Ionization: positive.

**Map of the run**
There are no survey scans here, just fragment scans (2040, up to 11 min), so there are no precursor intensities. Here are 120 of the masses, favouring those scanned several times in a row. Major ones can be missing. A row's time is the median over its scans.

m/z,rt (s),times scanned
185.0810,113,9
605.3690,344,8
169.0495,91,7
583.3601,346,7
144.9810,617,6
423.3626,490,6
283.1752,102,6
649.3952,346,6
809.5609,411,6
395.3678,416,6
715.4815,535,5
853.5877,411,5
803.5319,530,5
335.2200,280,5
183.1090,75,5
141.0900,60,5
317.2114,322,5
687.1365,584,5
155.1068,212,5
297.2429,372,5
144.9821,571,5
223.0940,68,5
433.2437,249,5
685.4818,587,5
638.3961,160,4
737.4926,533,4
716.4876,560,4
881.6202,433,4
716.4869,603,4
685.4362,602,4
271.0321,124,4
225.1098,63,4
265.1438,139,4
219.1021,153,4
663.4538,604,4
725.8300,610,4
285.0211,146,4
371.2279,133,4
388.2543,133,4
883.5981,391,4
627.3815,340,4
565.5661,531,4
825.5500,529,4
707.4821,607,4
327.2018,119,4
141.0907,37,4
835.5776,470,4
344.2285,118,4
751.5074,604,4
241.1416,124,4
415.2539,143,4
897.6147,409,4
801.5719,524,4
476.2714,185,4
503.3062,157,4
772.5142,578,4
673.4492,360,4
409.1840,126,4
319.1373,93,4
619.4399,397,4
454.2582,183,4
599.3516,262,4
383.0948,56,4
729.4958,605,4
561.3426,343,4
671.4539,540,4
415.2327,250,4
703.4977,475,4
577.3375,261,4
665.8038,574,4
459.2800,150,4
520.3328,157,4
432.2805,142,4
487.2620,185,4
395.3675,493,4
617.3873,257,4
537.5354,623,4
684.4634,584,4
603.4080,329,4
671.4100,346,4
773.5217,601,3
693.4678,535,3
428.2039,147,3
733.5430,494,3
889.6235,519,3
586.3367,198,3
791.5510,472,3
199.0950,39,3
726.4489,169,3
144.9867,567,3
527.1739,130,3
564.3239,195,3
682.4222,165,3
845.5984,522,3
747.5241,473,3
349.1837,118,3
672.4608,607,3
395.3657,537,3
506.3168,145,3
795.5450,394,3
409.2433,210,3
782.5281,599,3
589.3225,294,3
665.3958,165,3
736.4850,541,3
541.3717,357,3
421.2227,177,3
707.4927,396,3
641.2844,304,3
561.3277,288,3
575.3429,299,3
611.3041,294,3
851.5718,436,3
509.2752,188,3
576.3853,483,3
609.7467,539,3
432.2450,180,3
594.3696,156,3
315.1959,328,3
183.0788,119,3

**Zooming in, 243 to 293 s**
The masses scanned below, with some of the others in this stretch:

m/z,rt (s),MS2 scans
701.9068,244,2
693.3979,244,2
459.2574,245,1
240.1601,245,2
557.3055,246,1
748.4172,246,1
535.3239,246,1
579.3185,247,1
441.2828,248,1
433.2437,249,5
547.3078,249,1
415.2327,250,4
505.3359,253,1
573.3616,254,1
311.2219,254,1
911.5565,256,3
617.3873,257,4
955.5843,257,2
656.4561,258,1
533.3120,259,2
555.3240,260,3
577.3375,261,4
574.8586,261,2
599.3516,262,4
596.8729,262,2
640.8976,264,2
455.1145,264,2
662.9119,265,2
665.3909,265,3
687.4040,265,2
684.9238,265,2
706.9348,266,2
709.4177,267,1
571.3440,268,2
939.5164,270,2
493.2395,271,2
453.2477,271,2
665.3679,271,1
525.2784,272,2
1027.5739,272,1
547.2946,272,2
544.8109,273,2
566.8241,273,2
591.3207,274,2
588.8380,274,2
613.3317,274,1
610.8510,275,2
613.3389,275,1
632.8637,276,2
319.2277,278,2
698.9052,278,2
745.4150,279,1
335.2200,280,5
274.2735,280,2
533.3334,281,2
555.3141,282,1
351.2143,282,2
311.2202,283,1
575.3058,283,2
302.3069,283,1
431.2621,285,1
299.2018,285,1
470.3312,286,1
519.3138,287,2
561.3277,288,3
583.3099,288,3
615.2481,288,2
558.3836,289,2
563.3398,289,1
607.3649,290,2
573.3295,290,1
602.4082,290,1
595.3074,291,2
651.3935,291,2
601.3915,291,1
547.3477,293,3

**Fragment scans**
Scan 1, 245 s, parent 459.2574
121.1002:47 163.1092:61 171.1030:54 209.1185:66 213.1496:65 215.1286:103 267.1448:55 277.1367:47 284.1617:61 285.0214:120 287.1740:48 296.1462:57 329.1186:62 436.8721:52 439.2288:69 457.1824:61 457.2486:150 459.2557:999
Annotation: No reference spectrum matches. No confident formula. Low-mass fragments fit 121.1002 C9H13+.

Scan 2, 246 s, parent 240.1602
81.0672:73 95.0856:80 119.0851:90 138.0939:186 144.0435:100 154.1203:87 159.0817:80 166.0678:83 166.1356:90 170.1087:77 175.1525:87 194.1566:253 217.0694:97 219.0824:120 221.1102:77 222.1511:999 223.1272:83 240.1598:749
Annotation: The ion is C13H22NO3+. A better scan would help confirm this.

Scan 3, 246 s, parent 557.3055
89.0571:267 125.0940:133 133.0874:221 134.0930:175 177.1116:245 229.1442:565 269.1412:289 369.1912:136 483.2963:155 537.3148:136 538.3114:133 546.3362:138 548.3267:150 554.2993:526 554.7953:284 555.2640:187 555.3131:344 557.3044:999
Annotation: Ion formula probably C30H46NaO8+. Another ion of the same compound would help confirm this.

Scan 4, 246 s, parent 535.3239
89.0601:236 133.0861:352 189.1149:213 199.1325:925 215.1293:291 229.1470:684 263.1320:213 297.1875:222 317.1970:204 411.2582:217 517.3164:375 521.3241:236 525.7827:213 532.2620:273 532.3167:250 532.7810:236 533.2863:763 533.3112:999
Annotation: Ion formula probably C30H47O8+. A better scan would help confirm this.

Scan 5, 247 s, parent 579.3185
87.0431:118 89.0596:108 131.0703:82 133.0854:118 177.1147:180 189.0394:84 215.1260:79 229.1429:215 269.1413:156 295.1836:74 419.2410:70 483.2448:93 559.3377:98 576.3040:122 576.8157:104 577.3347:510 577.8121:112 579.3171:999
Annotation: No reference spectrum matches. No confident formula. Low-mass fragments fit 133.0854 C6H13O3+, 131.0703 C6H11O3+, 89.0596 C4H9O2+, 87.0431 C4H7O2+.

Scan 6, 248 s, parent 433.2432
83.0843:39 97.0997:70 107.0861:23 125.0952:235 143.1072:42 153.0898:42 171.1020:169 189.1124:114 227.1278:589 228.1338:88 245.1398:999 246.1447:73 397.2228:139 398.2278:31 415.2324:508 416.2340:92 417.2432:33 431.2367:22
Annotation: Ion formula probably C21H37O9+. A better scan would help confirm this.

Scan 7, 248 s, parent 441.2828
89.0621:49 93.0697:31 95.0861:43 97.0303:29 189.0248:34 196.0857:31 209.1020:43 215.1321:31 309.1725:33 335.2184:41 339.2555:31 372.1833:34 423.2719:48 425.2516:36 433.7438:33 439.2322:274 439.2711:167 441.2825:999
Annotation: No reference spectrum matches. No confident formula. Losses from the precursor: H2O to 423.2719. Low-mass fragments fit 93.0697 C7H9+.

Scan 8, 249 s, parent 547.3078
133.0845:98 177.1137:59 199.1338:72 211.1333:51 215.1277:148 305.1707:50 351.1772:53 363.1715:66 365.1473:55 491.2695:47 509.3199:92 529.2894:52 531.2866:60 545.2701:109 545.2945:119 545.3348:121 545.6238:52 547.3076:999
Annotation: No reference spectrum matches. No confident formula.

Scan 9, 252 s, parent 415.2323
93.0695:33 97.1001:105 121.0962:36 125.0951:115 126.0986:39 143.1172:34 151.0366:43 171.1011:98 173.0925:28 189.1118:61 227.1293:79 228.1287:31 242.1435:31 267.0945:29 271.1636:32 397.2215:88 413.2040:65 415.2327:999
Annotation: Ion formula probably C21H35O8+. A better scan would help confirm this.

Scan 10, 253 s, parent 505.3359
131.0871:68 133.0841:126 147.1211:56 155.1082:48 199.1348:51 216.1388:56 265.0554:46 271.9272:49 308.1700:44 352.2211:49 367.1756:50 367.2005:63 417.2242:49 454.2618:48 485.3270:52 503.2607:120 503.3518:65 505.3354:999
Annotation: The ion is C24H50NaO9+. Another ion of the same compound would help confirm this.

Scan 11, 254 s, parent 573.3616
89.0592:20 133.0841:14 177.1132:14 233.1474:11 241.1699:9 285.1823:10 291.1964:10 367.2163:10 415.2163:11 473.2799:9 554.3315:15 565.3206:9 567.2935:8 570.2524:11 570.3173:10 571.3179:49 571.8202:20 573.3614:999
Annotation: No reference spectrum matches. No confident formula. Low-mass fragments fit 89.0592 C4H9O2+.

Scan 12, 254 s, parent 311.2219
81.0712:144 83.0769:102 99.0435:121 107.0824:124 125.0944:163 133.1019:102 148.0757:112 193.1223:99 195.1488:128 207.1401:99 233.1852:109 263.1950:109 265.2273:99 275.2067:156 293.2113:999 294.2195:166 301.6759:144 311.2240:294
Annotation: Ion formula probably C18H31O4+.

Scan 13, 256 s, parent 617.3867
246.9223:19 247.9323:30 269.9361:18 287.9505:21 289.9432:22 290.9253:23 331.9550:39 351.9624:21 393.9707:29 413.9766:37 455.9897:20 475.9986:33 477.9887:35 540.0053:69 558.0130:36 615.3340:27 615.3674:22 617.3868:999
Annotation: Ion formula probably C30H58NaO11+. A better scan would help confirm this.

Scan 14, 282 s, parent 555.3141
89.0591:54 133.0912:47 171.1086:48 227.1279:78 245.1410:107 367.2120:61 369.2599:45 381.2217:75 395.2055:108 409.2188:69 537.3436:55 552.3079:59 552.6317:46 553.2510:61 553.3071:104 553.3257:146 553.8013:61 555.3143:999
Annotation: Ion formula probably C27H48NaO10+. Another ion of the same compound would help confirm this.

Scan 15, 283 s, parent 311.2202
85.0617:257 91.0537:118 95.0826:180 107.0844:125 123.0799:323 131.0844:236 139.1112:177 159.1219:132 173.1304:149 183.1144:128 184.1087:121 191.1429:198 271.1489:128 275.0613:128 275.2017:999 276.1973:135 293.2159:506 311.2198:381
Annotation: Ion formula probably C18H31O4+. A better scan would help confirm this.

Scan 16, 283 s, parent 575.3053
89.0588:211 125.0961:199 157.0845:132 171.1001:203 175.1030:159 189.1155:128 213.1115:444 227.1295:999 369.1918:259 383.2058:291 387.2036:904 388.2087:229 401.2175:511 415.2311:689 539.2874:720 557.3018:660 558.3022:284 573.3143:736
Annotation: Ion formula probably C28H47O12+. A better scan would help confirm this.

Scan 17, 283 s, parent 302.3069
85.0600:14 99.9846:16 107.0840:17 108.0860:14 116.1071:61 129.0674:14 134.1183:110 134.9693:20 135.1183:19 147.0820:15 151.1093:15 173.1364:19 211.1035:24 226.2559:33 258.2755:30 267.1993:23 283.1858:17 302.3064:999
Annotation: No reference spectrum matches. No confident formula. Low-mass fragments fit 116.1071 C6H14NO+.

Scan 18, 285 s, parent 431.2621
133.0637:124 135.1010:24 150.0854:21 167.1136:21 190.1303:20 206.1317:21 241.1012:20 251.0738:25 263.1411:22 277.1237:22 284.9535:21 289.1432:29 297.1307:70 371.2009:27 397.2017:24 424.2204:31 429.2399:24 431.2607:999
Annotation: Ion formula probably C20H40NaO8+. Another ion of the same compound would help confirm this.

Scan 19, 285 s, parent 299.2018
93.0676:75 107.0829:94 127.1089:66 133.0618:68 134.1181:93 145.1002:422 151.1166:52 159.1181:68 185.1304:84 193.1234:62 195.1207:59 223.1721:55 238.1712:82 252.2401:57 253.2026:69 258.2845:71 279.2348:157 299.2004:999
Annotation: Ion formula probably C20H27O2+. A better scan would help confirm this.

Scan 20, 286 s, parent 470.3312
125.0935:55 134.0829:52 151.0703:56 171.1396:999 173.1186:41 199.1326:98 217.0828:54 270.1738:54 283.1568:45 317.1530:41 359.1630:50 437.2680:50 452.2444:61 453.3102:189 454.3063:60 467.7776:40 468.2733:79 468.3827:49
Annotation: Ion formula probably C22H48NO9+. A better scan would help confirm this.

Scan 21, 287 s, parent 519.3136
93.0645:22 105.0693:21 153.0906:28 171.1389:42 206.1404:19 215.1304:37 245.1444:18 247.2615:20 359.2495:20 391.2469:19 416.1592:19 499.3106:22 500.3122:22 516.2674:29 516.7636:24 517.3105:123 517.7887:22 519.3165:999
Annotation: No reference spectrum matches. No confident formula. Low-mass fragments fit 153.0906 C9H13O2+, 105.0693 C8H9+.

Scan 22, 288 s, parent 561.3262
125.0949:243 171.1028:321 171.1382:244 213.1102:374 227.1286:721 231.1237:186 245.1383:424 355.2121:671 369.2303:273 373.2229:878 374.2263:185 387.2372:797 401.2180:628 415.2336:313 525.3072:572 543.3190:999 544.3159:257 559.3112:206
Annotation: The ion is C28H49O11+. A better scan would help confirm this.

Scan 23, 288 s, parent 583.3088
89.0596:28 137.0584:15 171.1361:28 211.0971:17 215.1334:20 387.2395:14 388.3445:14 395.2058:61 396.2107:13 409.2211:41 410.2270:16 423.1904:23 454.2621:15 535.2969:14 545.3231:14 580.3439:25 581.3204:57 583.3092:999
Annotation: Ion formula probably C28H48NaO11+. Another ion of the same compound would help confirm this.

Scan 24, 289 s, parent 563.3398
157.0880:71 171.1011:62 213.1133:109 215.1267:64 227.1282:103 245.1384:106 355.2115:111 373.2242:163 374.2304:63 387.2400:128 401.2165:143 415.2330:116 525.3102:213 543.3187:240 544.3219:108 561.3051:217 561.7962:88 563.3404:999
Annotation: The ion is C26H52NaO11+. Another ion of the same compound would help confirm this.

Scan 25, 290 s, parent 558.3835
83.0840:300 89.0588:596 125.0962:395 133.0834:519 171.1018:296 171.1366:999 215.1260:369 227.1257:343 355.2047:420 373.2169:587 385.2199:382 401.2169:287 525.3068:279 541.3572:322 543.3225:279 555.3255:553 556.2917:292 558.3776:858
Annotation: The ion is C26H56NO11+. A better scan would help confirm this.

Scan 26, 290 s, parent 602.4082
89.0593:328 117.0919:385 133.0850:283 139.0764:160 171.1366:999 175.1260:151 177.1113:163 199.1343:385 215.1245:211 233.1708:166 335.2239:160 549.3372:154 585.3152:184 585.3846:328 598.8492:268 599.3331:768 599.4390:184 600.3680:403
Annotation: Ion formula probably C28H60NO12+. A better scan would help confirm this.

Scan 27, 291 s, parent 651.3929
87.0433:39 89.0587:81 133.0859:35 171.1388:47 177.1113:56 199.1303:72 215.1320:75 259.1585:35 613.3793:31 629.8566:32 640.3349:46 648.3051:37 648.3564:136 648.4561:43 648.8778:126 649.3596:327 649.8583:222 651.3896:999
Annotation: Ion formula probably C36H59O8S+. A better scan would help confirm this.

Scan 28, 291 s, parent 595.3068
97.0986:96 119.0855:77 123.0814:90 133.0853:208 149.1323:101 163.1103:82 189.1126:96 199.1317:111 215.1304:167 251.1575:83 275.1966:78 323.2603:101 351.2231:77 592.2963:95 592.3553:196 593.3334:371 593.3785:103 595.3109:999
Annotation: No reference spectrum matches. No confident formula. Low-mass fragments fit 149.1323 C11H17+, 133.0853 C6H13O3+, 119.0855 C9H11+.

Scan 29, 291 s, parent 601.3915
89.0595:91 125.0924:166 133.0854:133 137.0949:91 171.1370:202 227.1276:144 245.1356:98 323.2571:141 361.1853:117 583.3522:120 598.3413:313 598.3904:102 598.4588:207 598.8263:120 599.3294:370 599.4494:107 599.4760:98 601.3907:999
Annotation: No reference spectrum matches. No confident formula. Low-mass fragments fit 133.0854 C6H13O3+, 89.0595 C4H9O2+.

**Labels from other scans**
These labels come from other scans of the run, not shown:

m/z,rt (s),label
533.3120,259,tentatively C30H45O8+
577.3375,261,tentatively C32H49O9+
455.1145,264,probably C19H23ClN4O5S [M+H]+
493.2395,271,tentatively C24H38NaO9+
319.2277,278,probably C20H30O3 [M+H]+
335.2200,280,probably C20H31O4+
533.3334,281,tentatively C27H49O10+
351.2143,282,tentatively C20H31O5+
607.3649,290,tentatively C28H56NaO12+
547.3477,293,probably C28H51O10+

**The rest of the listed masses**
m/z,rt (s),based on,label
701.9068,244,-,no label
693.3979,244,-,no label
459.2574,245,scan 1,no label
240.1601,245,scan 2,probably C13H22NO3+
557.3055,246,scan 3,tentatively C30H46NaO8+
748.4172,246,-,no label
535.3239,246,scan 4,tentatively C30H47O8+
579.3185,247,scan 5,no label
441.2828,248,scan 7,no label
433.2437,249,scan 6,tentatively C21H37O9+
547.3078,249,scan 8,no label
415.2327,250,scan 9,tentatively C21H35O8+
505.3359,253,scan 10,probably C24H50NaO9+
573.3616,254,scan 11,no label
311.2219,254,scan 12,tentatively C18H31O4+
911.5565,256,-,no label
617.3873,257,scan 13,tentatively C30H58NaO11+
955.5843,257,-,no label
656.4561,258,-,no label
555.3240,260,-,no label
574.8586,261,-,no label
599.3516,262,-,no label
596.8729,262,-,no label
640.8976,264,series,"likely a PEG-type polymer or detergent, one of a series 44.026 Da apart in neutral mass"
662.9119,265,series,"likely a PEG-type polymer or detergent, one of a series 44.026 Da apart in neutral mass"
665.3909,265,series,"likely a PEG-type polymer or detergent, one of a series 44.026 Da apart in neutral mass"
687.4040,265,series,"likely a PEG-type polymer or detergent, one of a series 44.026 Da apart in neutral mass"
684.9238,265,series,"likely a PEG-type polymer or detergent, one of a series 44.026 Da apart in neutral mass"
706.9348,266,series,"likely a PEG-type polymer or detergent, one of a series 44.026 Da apart in neutral mass"
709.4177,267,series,"likely a PEG-type polymer or detergent, one of a series 44.026 Da apart in neutral mass"
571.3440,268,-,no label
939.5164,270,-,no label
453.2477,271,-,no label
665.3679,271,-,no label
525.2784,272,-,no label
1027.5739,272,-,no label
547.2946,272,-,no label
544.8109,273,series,"likely a PEG-type polymer or detergent, one of a series 44.026 Da apart in neutral mass"
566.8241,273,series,"likely a PEG-type polymer or detergent, one of a series 44.026 Da apart in neutral mass"
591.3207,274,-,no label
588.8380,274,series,"likely a PEG-type polymer or detergent, one of a series 44.026 Da apart in neutral mass"
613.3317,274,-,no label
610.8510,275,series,"likely a PEG-type polymer or detergent, one of a series 44.026 Da apart in neutral mass"
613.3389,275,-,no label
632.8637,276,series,"likely a PEG-type polymer or detergent, one of a series 44.026 Da apart in neutral mass"
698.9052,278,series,"likely a PEG-type polymer or detergent, one of a series 44.026 Da apart in neutral mass"
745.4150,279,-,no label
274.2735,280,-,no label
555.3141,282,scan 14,tentatively C27H48NaO10+
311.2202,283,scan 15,tentatively C18H31O4+
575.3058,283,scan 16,tentatively C28H47O12+
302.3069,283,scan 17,no label
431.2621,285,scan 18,tentatively C20H40NaO8+
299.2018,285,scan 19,tentatively C20H27O2+
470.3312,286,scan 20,tentatively C22H48NO9+
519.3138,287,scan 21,no label
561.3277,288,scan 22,probably C28H49O11+
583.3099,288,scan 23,tentatively C28H48NaO11+
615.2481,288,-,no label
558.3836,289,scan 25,probably C26H56NO11+
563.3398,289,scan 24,probably C26H52NaO11+
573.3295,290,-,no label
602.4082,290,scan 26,tentatively C28H60NO12+
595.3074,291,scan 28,no label
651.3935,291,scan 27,tentatively C36H59O8S+
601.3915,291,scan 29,no label